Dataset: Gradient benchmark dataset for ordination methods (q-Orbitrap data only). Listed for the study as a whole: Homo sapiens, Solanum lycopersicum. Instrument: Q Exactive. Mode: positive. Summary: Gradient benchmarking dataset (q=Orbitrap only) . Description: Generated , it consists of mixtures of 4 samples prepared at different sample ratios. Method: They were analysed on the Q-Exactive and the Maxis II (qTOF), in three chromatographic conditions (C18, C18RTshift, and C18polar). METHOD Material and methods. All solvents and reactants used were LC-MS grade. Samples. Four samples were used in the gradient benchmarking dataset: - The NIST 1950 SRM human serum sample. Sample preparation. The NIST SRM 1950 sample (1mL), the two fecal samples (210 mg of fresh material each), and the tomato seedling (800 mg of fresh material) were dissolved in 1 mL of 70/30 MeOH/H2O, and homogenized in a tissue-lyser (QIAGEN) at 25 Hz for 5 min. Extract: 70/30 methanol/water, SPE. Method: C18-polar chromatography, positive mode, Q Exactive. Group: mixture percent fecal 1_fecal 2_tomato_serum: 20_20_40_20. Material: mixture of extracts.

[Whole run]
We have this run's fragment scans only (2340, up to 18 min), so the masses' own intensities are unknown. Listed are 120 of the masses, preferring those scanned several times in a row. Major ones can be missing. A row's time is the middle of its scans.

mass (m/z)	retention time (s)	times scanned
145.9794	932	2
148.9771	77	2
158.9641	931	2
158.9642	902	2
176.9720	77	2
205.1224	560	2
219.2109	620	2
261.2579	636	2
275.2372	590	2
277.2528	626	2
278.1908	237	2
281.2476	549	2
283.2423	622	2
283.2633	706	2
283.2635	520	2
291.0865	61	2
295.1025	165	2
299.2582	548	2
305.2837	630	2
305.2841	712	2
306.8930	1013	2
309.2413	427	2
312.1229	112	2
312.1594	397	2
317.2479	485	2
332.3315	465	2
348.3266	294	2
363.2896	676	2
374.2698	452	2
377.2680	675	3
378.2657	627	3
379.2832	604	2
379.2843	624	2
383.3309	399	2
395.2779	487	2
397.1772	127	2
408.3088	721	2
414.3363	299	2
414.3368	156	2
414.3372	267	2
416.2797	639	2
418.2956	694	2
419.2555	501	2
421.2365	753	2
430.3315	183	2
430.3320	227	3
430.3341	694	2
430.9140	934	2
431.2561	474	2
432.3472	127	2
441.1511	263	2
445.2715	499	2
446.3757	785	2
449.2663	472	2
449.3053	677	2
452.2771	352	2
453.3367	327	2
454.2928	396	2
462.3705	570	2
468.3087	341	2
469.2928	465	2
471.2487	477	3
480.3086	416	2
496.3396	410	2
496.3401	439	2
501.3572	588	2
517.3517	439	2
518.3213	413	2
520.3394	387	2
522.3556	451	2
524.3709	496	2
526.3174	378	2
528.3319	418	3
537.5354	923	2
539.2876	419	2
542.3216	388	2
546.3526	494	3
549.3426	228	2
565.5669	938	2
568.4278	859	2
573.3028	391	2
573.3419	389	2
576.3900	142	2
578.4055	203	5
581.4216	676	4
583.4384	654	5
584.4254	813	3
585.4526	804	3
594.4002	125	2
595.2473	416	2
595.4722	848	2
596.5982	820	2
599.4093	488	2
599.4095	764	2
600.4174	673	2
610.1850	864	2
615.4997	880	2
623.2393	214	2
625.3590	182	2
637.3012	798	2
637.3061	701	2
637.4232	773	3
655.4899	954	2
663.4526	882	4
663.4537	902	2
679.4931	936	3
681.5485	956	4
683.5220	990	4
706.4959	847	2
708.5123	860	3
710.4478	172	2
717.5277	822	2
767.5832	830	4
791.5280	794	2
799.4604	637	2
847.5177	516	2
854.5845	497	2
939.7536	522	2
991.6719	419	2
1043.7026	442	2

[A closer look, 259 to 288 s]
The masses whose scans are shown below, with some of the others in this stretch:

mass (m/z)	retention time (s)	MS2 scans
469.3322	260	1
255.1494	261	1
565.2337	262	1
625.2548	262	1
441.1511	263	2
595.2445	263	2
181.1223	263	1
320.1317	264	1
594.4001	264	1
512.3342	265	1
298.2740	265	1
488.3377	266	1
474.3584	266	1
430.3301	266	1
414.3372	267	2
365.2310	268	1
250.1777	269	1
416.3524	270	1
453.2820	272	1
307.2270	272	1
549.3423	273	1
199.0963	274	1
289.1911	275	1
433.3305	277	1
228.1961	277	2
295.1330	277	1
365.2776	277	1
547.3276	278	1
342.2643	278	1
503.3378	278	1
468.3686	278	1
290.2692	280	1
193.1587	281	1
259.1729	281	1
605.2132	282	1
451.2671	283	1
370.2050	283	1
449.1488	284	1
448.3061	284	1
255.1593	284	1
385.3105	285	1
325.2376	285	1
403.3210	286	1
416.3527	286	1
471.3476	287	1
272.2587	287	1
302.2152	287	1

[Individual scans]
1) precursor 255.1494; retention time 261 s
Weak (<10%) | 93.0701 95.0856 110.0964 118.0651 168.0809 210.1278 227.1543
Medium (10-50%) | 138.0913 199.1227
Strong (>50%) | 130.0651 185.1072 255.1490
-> The ion is C16H19N2O+.
Peak assignments:
- 255.1490: C16H19N2O+ precursor
- 210.1278: C15H16N+ (CH3NO lost)
- 199.1227: C13H15N2+ (C3H4O lost)
- 185.1072: C12H13N2+ (C4H6O lost)
- 138.0913: C8H12NO+
- 130.0651: C9H8N+
- 118.0651: C8H8N+
- 110.0964: C7H12N+
- 95.0856: C7H11+

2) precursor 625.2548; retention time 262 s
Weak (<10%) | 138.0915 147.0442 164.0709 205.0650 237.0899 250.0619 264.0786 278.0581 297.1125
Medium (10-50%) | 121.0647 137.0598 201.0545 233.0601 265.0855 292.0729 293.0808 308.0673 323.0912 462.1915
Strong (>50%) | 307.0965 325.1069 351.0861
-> Grossamide or its isomer, COc1cc(C2Oc3c(OC)cc(C=CC(=O)NCCc4ccc(O)cc4)cc3C2C(=O)NCCc2ccc(O)cc2)ccc1O or a close isomer (C36H36N2O8, [M+H]+).
Candidates for C36H36N2O8 [M+H]+, with the chance of each:
- Grossamide or its isomer, COc1cc(C2Oc3c(OC)cc(C=CC(=O)NCCc4ccc(O)cc4)cc3C2C(=O)NCCc2ccc(O)cc2)ccc1O: 0.40
- COc1cc(C=C(C(=O)NCCc2ccc(O)cc2)C(=Cc2ccc(O)c(OC)c2)C(=O)NCCc2ccc(O)cc2)ccc1O: 0.03
- other: 0.57
Peak assignments:
- 462.1915: C27H28NO6+
- 351.0861: C20H15O6+
- 325.1069: C19H17O5+
- 323.0912: C19H15O5+
- 308.0673: C18H12O5+•
- 307.0965: C19H15O4+
- 297.1125: C18H17O4+
- 293.0808: C18H13O4+
- 292.0729: C18H12O4+•
- 265.0855: C17H13O3+
- 233.0601: C16H9O2+
- 205.0650: C15H9O+
- 201.0545: C12H9O3+
- 164.0709: C9H10NO2+
- 147.0442: C9H7O2+
- 138.0915: C8H12NO+
- 137.0598: C8H9O2+
- 121.0647: C8H9O+

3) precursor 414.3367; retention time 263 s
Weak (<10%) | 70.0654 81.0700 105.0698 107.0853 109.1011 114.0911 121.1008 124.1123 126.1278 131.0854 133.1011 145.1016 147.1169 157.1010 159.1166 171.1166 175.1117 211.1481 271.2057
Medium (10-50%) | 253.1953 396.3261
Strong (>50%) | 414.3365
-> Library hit: Solasodine; C27H43NO2; [M+H]+; CC1CCC2(NC1)OC1CC3C4CC=C5CC(O)CCC5(C)C4CCC3(C)C1C2C.
Peak assignments:
- 414.3365: C27H44NO2+ precursor
- 396.3261: C27H42NO+ (H2O lost)
- 271.2057: C19H27O+
- 253.1953: C19H25+
- 211.1481: C16H19+
- 175.1117: C12H15O+
- 171.1166: C13H15+
- 159.1166: C12H15+
- 157.1010: C12H13+
- 147.1169: C11H15+
- 145.1016: C11H13+
- 133.1011: C10H13+
- 131.0854: C10H11+
- 126.1278: C8H16N+
- 124.1123: C8H14N+
- 114.0911: C6H12NO+
- 109.1011: C8H13+
- 107.0853: C8H11+
- 105.0698: C8H9+
- 81.0700: C6H9+
- 70.0654: C4H8N+

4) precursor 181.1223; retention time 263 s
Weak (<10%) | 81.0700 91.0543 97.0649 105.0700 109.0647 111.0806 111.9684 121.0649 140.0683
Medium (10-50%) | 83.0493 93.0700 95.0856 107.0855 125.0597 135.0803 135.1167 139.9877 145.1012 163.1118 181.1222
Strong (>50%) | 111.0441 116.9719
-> C11H17O2+; most likely C11H16O2 as [M+H]+. No structure assigned.
Peak assignments:
- 181.1222: C11H17O2+ precursor
- 163.1118: C11H15O+ (H2O lost)
- 145.1012: C11H13+ (2 H2O lost)
- 135.0803: C9H11O+ (C2H6O lost)
- 125.0597: C7H9O2+ (C4H8 lost)
- 121.0649: C8H9O+ (C3H8O lost)
- 111.0806: C7H11O+ (C4H6O lost)
- 111.0441: C6H7O2+ (C5H10 lost)
- 109.0647: C7H9O+ (C4H8O lost)
- 107.0855: C8H11+ (C3H6O2 lost)
- 105.0700: C8H9+ (C3H8O2 lost)
- 97.0649: C6H9O+ (C5H8O lost)
- 95.0856: C7H11+ (C4H6O2 lost)
- 93.0700: C7H9+ (C4H8O2 lost)
- 91.0543: C7H7+ (C4H10O2 lost)
- 83.0493: C5H7O+ (C6H10O lost)
- 81.0700: C6H9+

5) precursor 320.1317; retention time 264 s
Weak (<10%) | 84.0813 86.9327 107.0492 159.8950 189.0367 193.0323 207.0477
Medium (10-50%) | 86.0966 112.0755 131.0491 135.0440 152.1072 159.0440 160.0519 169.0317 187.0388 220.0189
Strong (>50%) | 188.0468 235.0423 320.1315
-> C17H22NO3S+; most likely C17H21NO3S as [M+H]+. No structure assigned.
Peak assignments:
- 320.1315: C17H22NO3S+ precursor
- 235.0423: C12H11O3S+ (C5H11N lost)
- 220.0189: C11H8O3S+•
- 207.0477: C11H11O2S+
- 193.0323: C10H9O2S+
- 189.0367: C11H9OS+
- 188.0468: C11H8O3+•
- 187.0388: C11H7O3+
- 169.0317: C8H9O2S+
- 160.0519: C10H8O2+•
- 159.0440: C10H7O2+
- 152.1072: C9H14NO+
- 135.0440: C8H7O2+
- 131.0491: C9H7O+
- 112.0755: C6H10NO+
- 107.0492: C7H7O+
- 86.0966: C5H12N+
- 84.0813: C5H10N+

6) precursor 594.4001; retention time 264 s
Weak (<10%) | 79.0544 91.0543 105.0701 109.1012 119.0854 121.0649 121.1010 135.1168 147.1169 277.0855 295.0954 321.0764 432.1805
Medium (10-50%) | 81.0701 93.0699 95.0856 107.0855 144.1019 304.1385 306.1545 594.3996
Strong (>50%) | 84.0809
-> Ranked ion formulas (unconfirmed): C33H56NO8+ 0.87. If C33H56NO8+: assigned product ions: 306.1545 C13H24NO7+, 304.1385 C13H22NO7+, 277.0855 C18H13O3+, 147.1169 C11H15+, 121.0649 C8H9O+, 119.0854 C9H11+, 109.1012 C8H13+, 107.0855 C8H11+, 105.0701 C8H9+, 95.0856 C7H11+, 93.0699 C7H9+, 91.0543 C7H7+, 81.0701 C6H9+, 79.0544 C6H7+. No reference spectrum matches.

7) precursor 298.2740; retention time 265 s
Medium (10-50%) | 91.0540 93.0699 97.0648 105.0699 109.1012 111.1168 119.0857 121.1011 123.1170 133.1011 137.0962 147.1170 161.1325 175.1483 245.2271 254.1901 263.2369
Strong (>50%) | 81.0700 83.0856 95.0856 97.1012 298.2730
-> The ion is C18H36NO2+.
Candidates for C18H35NO2 [M+H]+, with the chance of each:
- CCCCCCCCCC(=O)CCCCCCCC(N)=O (in silico): 0.17
- 8-(3-octyloxiran-2-yl)octanamide, CCCCCCCCC1OC1CCCCCCCC(N)=O: 0.04
- other: 0.79
Peak assignments:
- 298.2730: C18H36NO2+ precursor
- 263.2369: C18H31O+ (H2O + NH3 lost)
- 245.2271: C18H29+ (2 H2O + NH3 lost)
- 161.1325: C12H17+
- 147.1170: C11H15+
- 137.0962: C9H13O+
- 133.1011: C10H13+
- 123.1170: C9H15+
- 119.0857: C9H11+
- 111.1168: C8H15+
- 109.1012: C8H13+
- 105.0699: C8H9+
- 97.1012: C7H13+
- 97.0648: C6H9O+
- 95.0856: C7H11+
- 93.0699: C7H9+
- 91.0540: C7H7+
- 83.0856: C6H11+
- 81.0700: C6H9+

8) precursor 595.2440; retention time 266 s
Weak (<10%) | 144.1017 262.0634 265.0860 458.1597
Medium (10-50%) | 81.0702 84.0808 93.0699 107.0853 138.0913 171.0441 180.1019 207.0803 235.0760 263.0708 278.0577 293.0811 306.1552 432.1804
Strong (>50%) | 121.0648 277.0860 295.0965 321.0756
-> C35H35N2O7+; most likely C35H34N2O7 as [M+H]+. No structure assigned. Likely class: 2-arylbenzofuran flavonoids.
Peak assignments:
- 458.1597: C27H24NO6+
- 432.1804: C26H26NO5+
- 321.0756: C19H13O5+
- 306.1552: C13H24NO7+
- 295.0965: C18H15O4+
- 293.0811: C18H13O4+
- 278.0577: C17H10O4+•
- 277.0860: C18H13O3+
- 265.0860: C17H13O3+
- 263.0708: C17H11O3+
- 262.0634: C17H10O3+•
- 235.0760: C16H11O2+
- 207.0803: C15H11O+
- 180.1019: C10H14NO2+
- 171.0441: C11H7O2+
- 144.1017: C7H14NO2+
- 138.0913: C8H12NO+
- 121.0648: C8H9O+
- 107.0853: C8H11+
- 93.0699: C7H9+
- 84.0808: C5H10N+
- 81.0702: C6H9+

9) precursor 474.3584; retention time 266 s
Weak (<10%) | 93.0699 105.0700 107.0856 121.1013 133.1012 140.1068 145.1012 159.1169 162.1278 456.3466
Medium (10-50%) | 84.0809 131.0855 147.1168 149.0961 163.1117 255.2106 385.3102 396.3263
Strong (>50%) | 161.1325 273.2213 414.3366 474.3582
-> The ion is C29H48NO4+. Likely class: Steroids and steroid derivatives.
Peak assignments:
- 474.3582: C29H48NO4+ precursor
- 456.3466: C29H46NO3+ (H2O lost)
- 414.3366: C27H44NO2+ (C2H4O2 lost)
- 396.3263: C27H42NO+ (C2H6O3 lost)
- 385.3102: C26H41O2+ (C3H7NO2 lost)
- 273.2213: C19H29O+
- 255.2106: C19H27+
- 163.1117: C11H15O+
- 162.1278: C11H16N+
- 161.1325: C12H17+
- 159.1169: C12H15+
- 149.0961: C10H13O+
- 147.1168: C11H15+
- 145.1012: C11H13+
- 140.1068: C8H14NO+
- 133.1012: C10H13+
- 131.0855: C10H11+
- 107.0856: C8H11+
- 105.0700: C8H9+
- 93.0699: C7H9+
- 84.0809: C5H10N+

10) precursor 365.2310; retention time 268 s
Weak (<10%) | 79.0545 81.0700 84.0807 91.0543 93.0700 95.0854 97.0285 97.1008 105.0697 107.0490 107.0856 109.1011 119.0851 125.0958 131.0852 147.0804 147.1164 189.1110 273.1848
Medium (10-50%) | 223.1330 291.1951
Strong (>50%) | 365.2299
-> By mass alone: 147.1164 C11H15+, 131.0852 C10H11+, 125.0958 C8H13O+, 119.0851 C9H11+, 109.1011 C8H13+, 107.0856 C8H11+, 107.0490 C7H7O+, 105.0697 C8H9+, 97.1008 C7H13+, 97.0285 C5H5O2+, 95.0854 C7H11+, 93.0700 C7H9+, 91.0543 C7H7+, 84.0807 C5H10N+, 81.0700 C6H9+, 79.0545 C6H7+. No formula scored well. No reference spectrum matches.

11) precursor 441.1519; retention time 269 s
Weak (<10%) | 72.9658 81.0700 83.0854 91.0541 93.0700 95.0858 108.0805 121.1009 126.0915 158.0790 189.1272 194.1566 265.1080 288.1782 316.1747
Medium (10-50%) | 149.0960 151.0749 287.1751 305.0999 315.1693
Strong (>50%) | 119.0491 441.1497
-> Best ion formula, uncertain: C22H26NaO8+.
Peak assignments:
- 441.1497: C22H26NaO8+ precursor
- 305.0999: C14H18NaO6+
- 265.1080: C14H17O5+
- 189.1272: C13H17O+
- 151.0749: C9H11O2+
- 149.0960: C10H13O+
- 119.0491: C8H7O+
- 95.0858: C7H11+
- 93.0700: C7H9+
- 91.0541: C7H7+
- 83.0854: C6H11+
- 81.0700: C6H9+

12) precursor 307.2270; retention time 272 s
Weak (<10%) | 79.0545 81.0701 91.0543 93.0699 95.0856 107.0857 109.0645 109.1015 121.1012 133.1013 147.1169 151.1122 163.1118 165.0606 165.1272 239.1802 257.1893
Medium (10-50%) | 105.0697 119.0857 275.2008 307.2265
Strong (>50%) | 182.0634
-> The ion is C19H31O3+. Much of the strong signal is not assigned to this ion.

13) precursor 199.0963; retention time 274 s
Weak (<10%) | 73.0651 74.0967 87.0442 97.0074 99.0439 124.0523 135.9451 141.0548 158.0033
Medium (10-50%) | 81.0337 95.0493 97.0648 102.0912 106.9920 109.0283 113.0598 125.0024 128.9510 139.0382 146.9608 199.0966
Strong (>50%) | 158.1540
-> The ion is C10H15O4+. This scan alone may not settle the call. Much of the strong signal is not assigned to this ion.

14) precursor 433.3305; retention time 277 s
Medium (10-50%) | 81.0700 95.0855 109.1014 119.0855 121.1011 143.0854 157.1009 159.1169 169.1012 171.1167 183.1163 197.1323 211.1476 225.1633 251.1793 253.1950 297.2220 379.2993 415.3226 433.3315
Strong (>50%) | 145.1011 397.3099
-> The ion is C27H45O4+. Likely class: Steroids and steroid derivatives.
Peak assignments:
- 433.3315: C27H45O4+ precursor
- 397.3099: C27H41O2+ (2 H2O lost)
- 379.2993: C27H39O+ (3 H2O lost)
- 225.1633: C17H21+
- 211.1476: C16H19+
- 197.1323: C15H17+
- 183.1163: C14H15+
- 171.1167: C13H15+
- 169.1012: C13H13+
- 159.1169: C12H15+
- 157.1009: C12H13+
- 145.1011: C11H13+
- 143.0854: C11H11+
- 119.0855: C9H11+
- 109.1014: C8H13+
- 95.0855: C7H11+
- 81.0700: C6H9+

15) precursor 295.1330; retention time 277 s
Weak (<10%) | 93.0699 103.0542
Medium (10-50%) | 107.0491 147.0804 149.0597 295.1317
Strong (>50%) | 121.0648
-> The ion is C19H19O3+.
Peak assignments:
- 295.1317: C19H19O3+ precursor
- 149.0597: C9H9O2+
- 147.0804: C10H11O+
- 121.0648: C8H9O+
- 107.0491: C7H7O+
- 93.0699: C7H9+

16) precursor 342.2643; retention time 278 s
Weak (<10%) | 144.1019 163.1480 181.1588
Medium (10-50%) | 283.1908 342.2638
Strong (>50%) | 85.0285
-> Lipid: CAR 12:1 (C19H35NO4, [M+H]+).
Peak assignments:
- 342.2638: C19H36NO4+ precursor
- 283.1908: C16H27O4+ (C3H9N lost)
- 181.1588: C12H21O+
- 85.0285: C4H5O2+

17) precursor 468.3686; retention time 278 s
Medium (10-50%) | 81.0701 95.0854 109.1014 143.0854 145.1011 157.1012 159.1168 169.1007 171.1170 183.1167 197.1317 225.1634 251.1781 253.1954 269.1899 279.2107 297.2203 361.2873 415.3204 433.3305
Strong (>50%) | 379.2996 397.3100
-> C27H50NO5+; most likely C27H46O5 as [M+NH4]+. No structure assigned.
Peak assignments:
- 433.3305: C27H45O4+ (H2O + NH3 lost)
- 415.3204: C27H43O3+ (2 H2O + NH3 lost)
- 397.3100: C27H41O2+
- 379.2996: C27H39O+
- 253.1954: C19H25+
- 225.1634: C17H21+
- 197.1317: C15H17+
- 183.1167: C14H15+
- 171.1170: C13H15+
- 169.1007: C13H13+
- 159.1168: C12H15+
- 157.1012: C12H13+
- 145.1011: C11H13+
- 143.0854: C11H11+
- 109.1014: C8H13+
- 95.0854: C7H11+
- 81.0701: C6H9+

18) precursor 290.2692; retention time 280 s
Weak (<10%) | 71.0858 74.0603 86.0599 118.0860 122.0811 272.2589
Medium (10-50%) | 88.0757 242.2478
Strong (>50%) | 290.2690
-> Best ion formula, uncertain: C16H36NO3+.
Candidates for C16H36NO3 [M]+, with the chance of each:
- dodecyl-hydroxy-bis(2-hydroxyethyl)azanium, CCCCCCCCCCCC[N+](O)(CCO)CCO: 0.28
- other: 0.72
Peak assignments:
- 290.2690: C16H36NO3+ precursor
- 272.2589: C16H34NO2+ (H2O lost)
- 242.2478: C15H32NO+ (CH4O2 lost)
- 122.0811: C4H12NO3+
- 118.0860: C5H12NO2+
- 88.0757: C4H10NO+
- 74.0603: C3H8NO+
- 71.0858: C5H11+

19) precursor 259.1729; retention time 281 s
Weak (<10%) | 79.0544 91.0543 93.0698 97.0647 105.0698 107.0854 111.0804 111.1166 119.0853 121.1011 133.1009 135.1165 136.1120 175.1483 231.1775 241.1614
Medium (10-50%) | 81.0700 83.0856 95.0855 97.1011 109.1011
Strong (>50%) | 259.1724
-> The ion is C14H27O2S+.
Peak assignments:
- 259.1724: C14H27O2S+ precursor
- 241.1614: C14H25OS+ (H2O lost)
- 231.1775: C13H27OS+ (CO lost)
- 175.1483: C13H19+
- 133.1009: C10H13+
- 119.0853: C9H11+
- 111.1166: C8H15+
- 111.0804: C7H11O+
- 109.1011: C8H13+
- 107.0854: C8H11+
- 105.0698: C8H9+
- 97.1011: C7H13+
- 97.0647: C6H9O+
- 95.0855: C7H11+
- 93.0698: C7H9+
- 91.0543: C7H7+
- 83.0856: C6H11+
- 81.0700: C6H9+
- 79.0544: C6H7+

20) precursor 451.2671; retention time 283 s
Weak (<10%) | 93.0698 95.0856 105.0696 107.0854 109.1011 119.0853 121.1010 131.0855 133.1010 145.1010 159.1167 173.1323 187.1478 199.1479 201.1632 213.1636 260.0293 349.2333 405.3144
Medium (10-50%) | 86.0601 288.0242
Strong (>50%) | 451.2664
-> By mass alone: 173.1323 C13H17+, 159.1167 C12H15+, 145.1010 C11H13+, 133.1010 C10H13+, 131.0855 C10H11+, 119.0853 C9H11+, 109.1011 C8H13+, 107.0854 C8H11+, 105.0696 C8H9+, 95.0856 C7H11+, 93.0698 C7H9+, 86.0601 C4H8NO+. No formula scored well. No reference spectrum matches.

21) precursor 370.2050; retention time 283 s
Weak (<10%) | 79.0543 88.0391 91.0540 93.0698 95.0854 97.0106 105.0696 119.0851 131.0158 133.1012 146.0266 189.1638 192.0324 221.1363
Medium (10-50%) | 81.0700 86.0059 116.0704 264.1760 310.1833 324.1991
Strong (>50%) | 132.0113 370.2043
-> C19H32NO4S+; most likely C19H31NO4S as [M+H]+. No structure assigned. Likely class: Carboxylic acids and derivatives.
Peak assignments:
- 370.2043: C19H32NO4S+ precursor
- 324.1991: C18H30NO2S+ (CH2O2 lost)
- 310.1833: C17H28NO2S+ (C2H4O2 lost)
- 192.0324: C6H10NO4S+
- 189.1638: C14H21+
- 146.0266: C5H8NO2S+
- 133.1012: C10H13+
- 132.0113: C4H6NO2S+
- 131.0158: C5H7O2S+
- 119.0851: C9H11+
- 116.0704: C5H10NO2+
- 105.0696: C8H9+
- 97.0106: C5H5S+
- 95.0854: C7H11+
- 93.0698: C7H9+
- 91.0540: C7H7+
- 88.0391: C3H6NO2+
- 86.0059: C3H4NS+
- 81.0700: C6H9+
- 79.0543: C6H7+

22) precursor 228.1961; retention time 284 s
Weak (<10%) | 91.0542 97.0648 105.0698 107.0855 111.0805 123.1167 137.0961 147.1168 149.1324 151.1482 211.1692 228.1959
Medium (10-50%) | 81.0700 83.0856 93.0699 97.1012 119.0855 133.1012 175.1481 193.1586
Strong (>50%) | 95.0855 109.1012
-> The ion is C13H26NO2+.
Peak assignments:
- 228.1959: C13H26NO2+ precursor
- 211.1692: C13H23O2+ (NH3 lost)
- 193.1586: C13H21O+ (H2O + NH3 lost)
- 175.1481: C13H19+ (2 H2O + NH3 lost)
- 151.1482: C11H19+ (C2H7NO2 lost)
- 149.1324: C11H17+
- 147.1168: C11H15+
- 133.1012: C10H13+
- 123.1167: C9H15+
- 119.0855: C9H11+
- 111.0805: C7H11O+
- 109.1012: C8H13+
- 107.0855: C8H11+
- 105.0698: C8H9+
- 97.1012: C7H13+
- 97.0648: C6H9O+
- 95.0855: C7H11+
- 93.0699: C7H9+
- 91.0542: C7H7+
- 83.0856: C6H11+
- 81.0700: C6H9+

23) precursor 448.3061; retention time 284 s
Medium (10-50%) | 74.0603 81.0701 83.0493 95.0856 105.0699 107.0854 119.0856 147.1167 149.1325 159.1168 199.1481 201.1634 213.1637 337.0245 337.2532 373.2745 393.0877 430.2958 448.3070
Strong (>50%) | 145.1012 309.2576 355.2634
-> The ion is C26H42NO5+. Likely class: Steroids and steroid derivatives.
Peak assignments:
- 448.3070: C26H42NO5+ precursor
- 430.2958: C26H40NO4+ (H2O lost)
- 373.2745: C24H37O3+ (C2H5NO2 lost)
- 355.2634: C24H35O2+ (C2H7NO3 lost)
- 337.2532: C24H33O+
- 309.2576: C23H33+
- 213.1637: C16H21+
- 201.1634: C15H21+
- 199.1481: C15H19+
- 159.1168: C12H15+
- 149.1325: C11H17+
- 147.1167: C11H15+
- 145.1012: C11H13+
- 119.0856: C9H11+
- 107.0854: C8H11+
- 105.0699: C8H9+
- 95.0856: C7H11+
- 83.0493: C5H7O+
- 81.0701: C6H9+
- 74.0603: C3H8NO+

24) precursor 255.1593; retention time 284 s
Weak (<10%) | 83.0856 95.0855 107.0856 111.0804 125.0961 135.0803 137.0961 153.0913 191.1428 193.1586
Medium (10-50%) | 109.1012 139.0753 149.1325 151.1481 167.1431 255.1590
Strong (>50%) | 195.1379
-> The ion is C14H23O4+.
Peak assignments:
- 255.1590: C14H23O4+ precursor
- 195.1379: C12H19O2+ (C2H4O2 lost)
- 167.1431: C11H19O+ (C3H4O3 lost)
- 151.1481: C11H19+
- 149.1325: C11H17+
- 139.0753: C8H11O2+
- 137.0961: C9H13O+
- 135.0803: C9H11O+
- 125.0961: C8H13O+
- 111.0804: C7H11O+
- 109.1012: C8H13+
- 107.0856: C8H11+
- 95.0855: C7H11+

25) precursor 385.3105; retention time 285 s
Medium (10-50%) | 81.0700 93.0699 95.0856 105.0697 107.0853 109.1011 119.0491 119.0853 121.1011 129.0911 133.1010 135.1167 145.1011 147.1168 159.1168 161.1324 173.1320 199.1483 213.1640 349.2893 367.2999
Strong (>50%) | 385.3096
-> The ion is C26H41O2+.
Peak assignments:
- 385.3096: C26H41O2+ precursor
- 367.2999: C26H39O+ (H2O lost)
- 349.2893: C26H37+ (2 H2O lost)
- 213.1640: C16H21+
- 199.1483: C15H19+
- 173.1320: C13H17+
- 161.1324: C12H17+
- 159.1168: C12H15+
- 147.1168: C11H15+
- 145.1011: C11H13+
- 133.1010: C10H13+
- 129.0911: C7H13O2+
- 119.0853: C9H11+
- 119.0491: C8H7O+
- 109.1011: C8H13+
- 107.0853: C8H11+
- 105.0697: C8H9+
- 95.0856: C7H11+
- 93.0699: C7H9+
- 81.0700: C6H9+

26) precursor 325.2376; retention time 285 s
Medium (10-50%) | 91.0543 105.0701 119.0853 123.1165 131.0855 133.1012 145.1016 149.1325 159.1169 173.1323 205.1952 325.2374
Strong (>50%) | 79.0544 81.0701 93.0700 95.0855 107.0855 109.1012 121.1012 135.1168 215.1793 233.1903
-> Probably MG 16:3, C19H32O4, as [M+H]+.
Peak assignments:
- 325.2374: C19H33O4+ precursor
- 233.1903: C16H25O+ (C3H8O3 lost)
- 215.1793: C16H23+
- 205.1952: C15H25+
- 173.1323: C13H17+
- 159.1169: C12H15+
- 149.1325: C11H17+
- 145.1016: C11H13+
- 133.1012: C10H13+
- 131.0855: C10H11+
- 123.1165: C9H15+
- 119.0853: C9H11+
- 109.1012: C8H13+
- 107.0855: C8H11+
- 105.0701: C8H9+
- 95.0855: C7H11+
- 93.0700: C7H9+
- 91.0543: C7H7+
- 81.0701: C6H9+
- 79.0544: C6H7+

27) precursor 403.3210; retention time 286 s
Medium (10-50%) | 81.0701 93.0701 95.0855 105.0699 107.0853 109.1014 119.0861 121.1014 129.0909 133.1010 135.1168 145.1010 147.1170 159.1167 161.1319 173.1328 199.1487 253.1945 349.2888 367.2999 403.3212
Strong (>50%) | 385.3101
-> The ion is C26H43O3+.
Peak assignments:
- 403.3212: C26H43O3+ precursor
- 385.3101: C26H41O2+ (H2O lost)
- 367.2999: C26H39O+ (2 H2O lost)
- 349.2888: C26H37+ (3 H2O lost)
- 199.1487: C15H19+
- 173.1328: C13H17+
- 161.1319: C12H17+
- 159.1167: C12H15+
- 147.1170: C11H15+
- 145.1010: C11H13+
- 133.1010: C10H13+
- 129.0909: C7H13O2+
- 119.0861: C9H11+
- 109.1014: C8H13+
- 107.0853: C8H11+
- 105.0699: C8H9+
- 95.0855: C7H11+
- 93.0701: C7H9+
- 81.0701: C6H9+

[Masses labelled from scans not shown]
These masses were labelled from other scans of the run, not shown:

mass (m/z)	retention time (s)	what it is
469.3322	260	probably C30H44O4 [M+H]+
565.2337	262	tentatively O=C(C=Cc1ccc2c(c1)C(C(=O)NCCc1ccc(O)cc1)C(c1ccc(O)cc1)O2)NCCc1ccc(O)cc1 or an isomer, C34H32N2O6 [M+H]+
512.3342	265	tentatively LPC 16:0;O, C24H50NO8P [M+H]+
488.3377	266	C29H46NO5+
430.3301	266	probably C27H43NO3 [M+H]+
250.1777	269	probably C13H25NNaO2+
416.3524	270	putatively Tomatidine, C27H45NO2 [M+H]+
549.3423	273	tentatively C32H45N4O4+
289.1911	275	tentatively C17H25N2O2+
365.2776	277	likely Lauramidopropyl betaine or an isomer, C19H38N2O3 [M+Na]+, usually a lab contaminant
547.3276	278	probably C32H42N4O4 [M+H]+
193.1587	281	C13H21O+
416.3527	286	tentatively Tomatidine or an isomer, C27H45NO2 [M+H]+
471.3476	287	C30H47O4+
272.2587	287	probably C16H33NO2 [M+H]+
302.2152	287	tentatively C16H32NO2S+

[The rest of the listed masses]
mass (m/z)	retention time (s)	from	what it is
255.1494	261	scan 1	C16H19N2O+
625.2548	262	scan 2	Grossamide or its isomer, C36H36N2O8 [M+H]+
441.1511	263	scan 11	tentatively C22H26NaO8+
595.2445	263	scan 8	probably C35H34N2O7 [M+H]+
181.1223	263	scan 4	probably C11H16O2 [M+H]+
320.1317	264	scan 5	probably C17H21NO3S [M+H]+
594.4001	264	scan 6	unknown
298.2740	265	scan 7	C18H36NO2+
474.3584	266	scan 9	C29H48NO4+
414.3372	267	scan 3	putatively Solasodine, C27H43NO2 [M+H]+
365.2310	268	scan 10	unknown
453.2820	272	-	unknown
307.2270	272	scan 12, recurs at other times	probably C19H31O3+ (the spectrum may be mixed) (perhaps background, or a peak's tail)
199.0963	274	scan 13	probably C10H15O4+ (the spectrum may be mixed)
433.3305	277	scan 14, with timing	probably [M+H-H2O]+ of the molecule that gives 468.3686 (C27H46O5)
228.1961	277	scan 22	C13H26NO2+
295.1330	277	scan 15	C19H19O3+
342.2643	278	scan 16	CAR 12:1, C19H35NO4 [M+H]+
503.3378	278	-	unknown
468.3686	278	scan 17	probably C27H46O5 [M+NH4]+
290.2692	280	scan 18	tentatively C16H36NO3+
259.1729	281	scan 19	C14H27O2S+
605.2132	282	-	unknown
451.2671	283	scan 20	unknown
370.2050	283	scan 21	probably C19H31NO4S [M+H]+
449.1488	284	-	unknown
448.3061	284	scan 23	C26H42NO5+
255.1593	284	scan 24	C14H23O4+
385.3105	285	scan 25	C26H41O2+
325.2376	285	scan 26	likely MG 16:3, C19H32O4 [M+H]+
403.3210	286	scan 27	C26H43O3+

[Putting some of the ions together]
- At 278 s, 2 masses probably come from one molecule, C27H46O5: 468.3686 [M+NH4]+ and 433.3305 [M+H-H2O]+.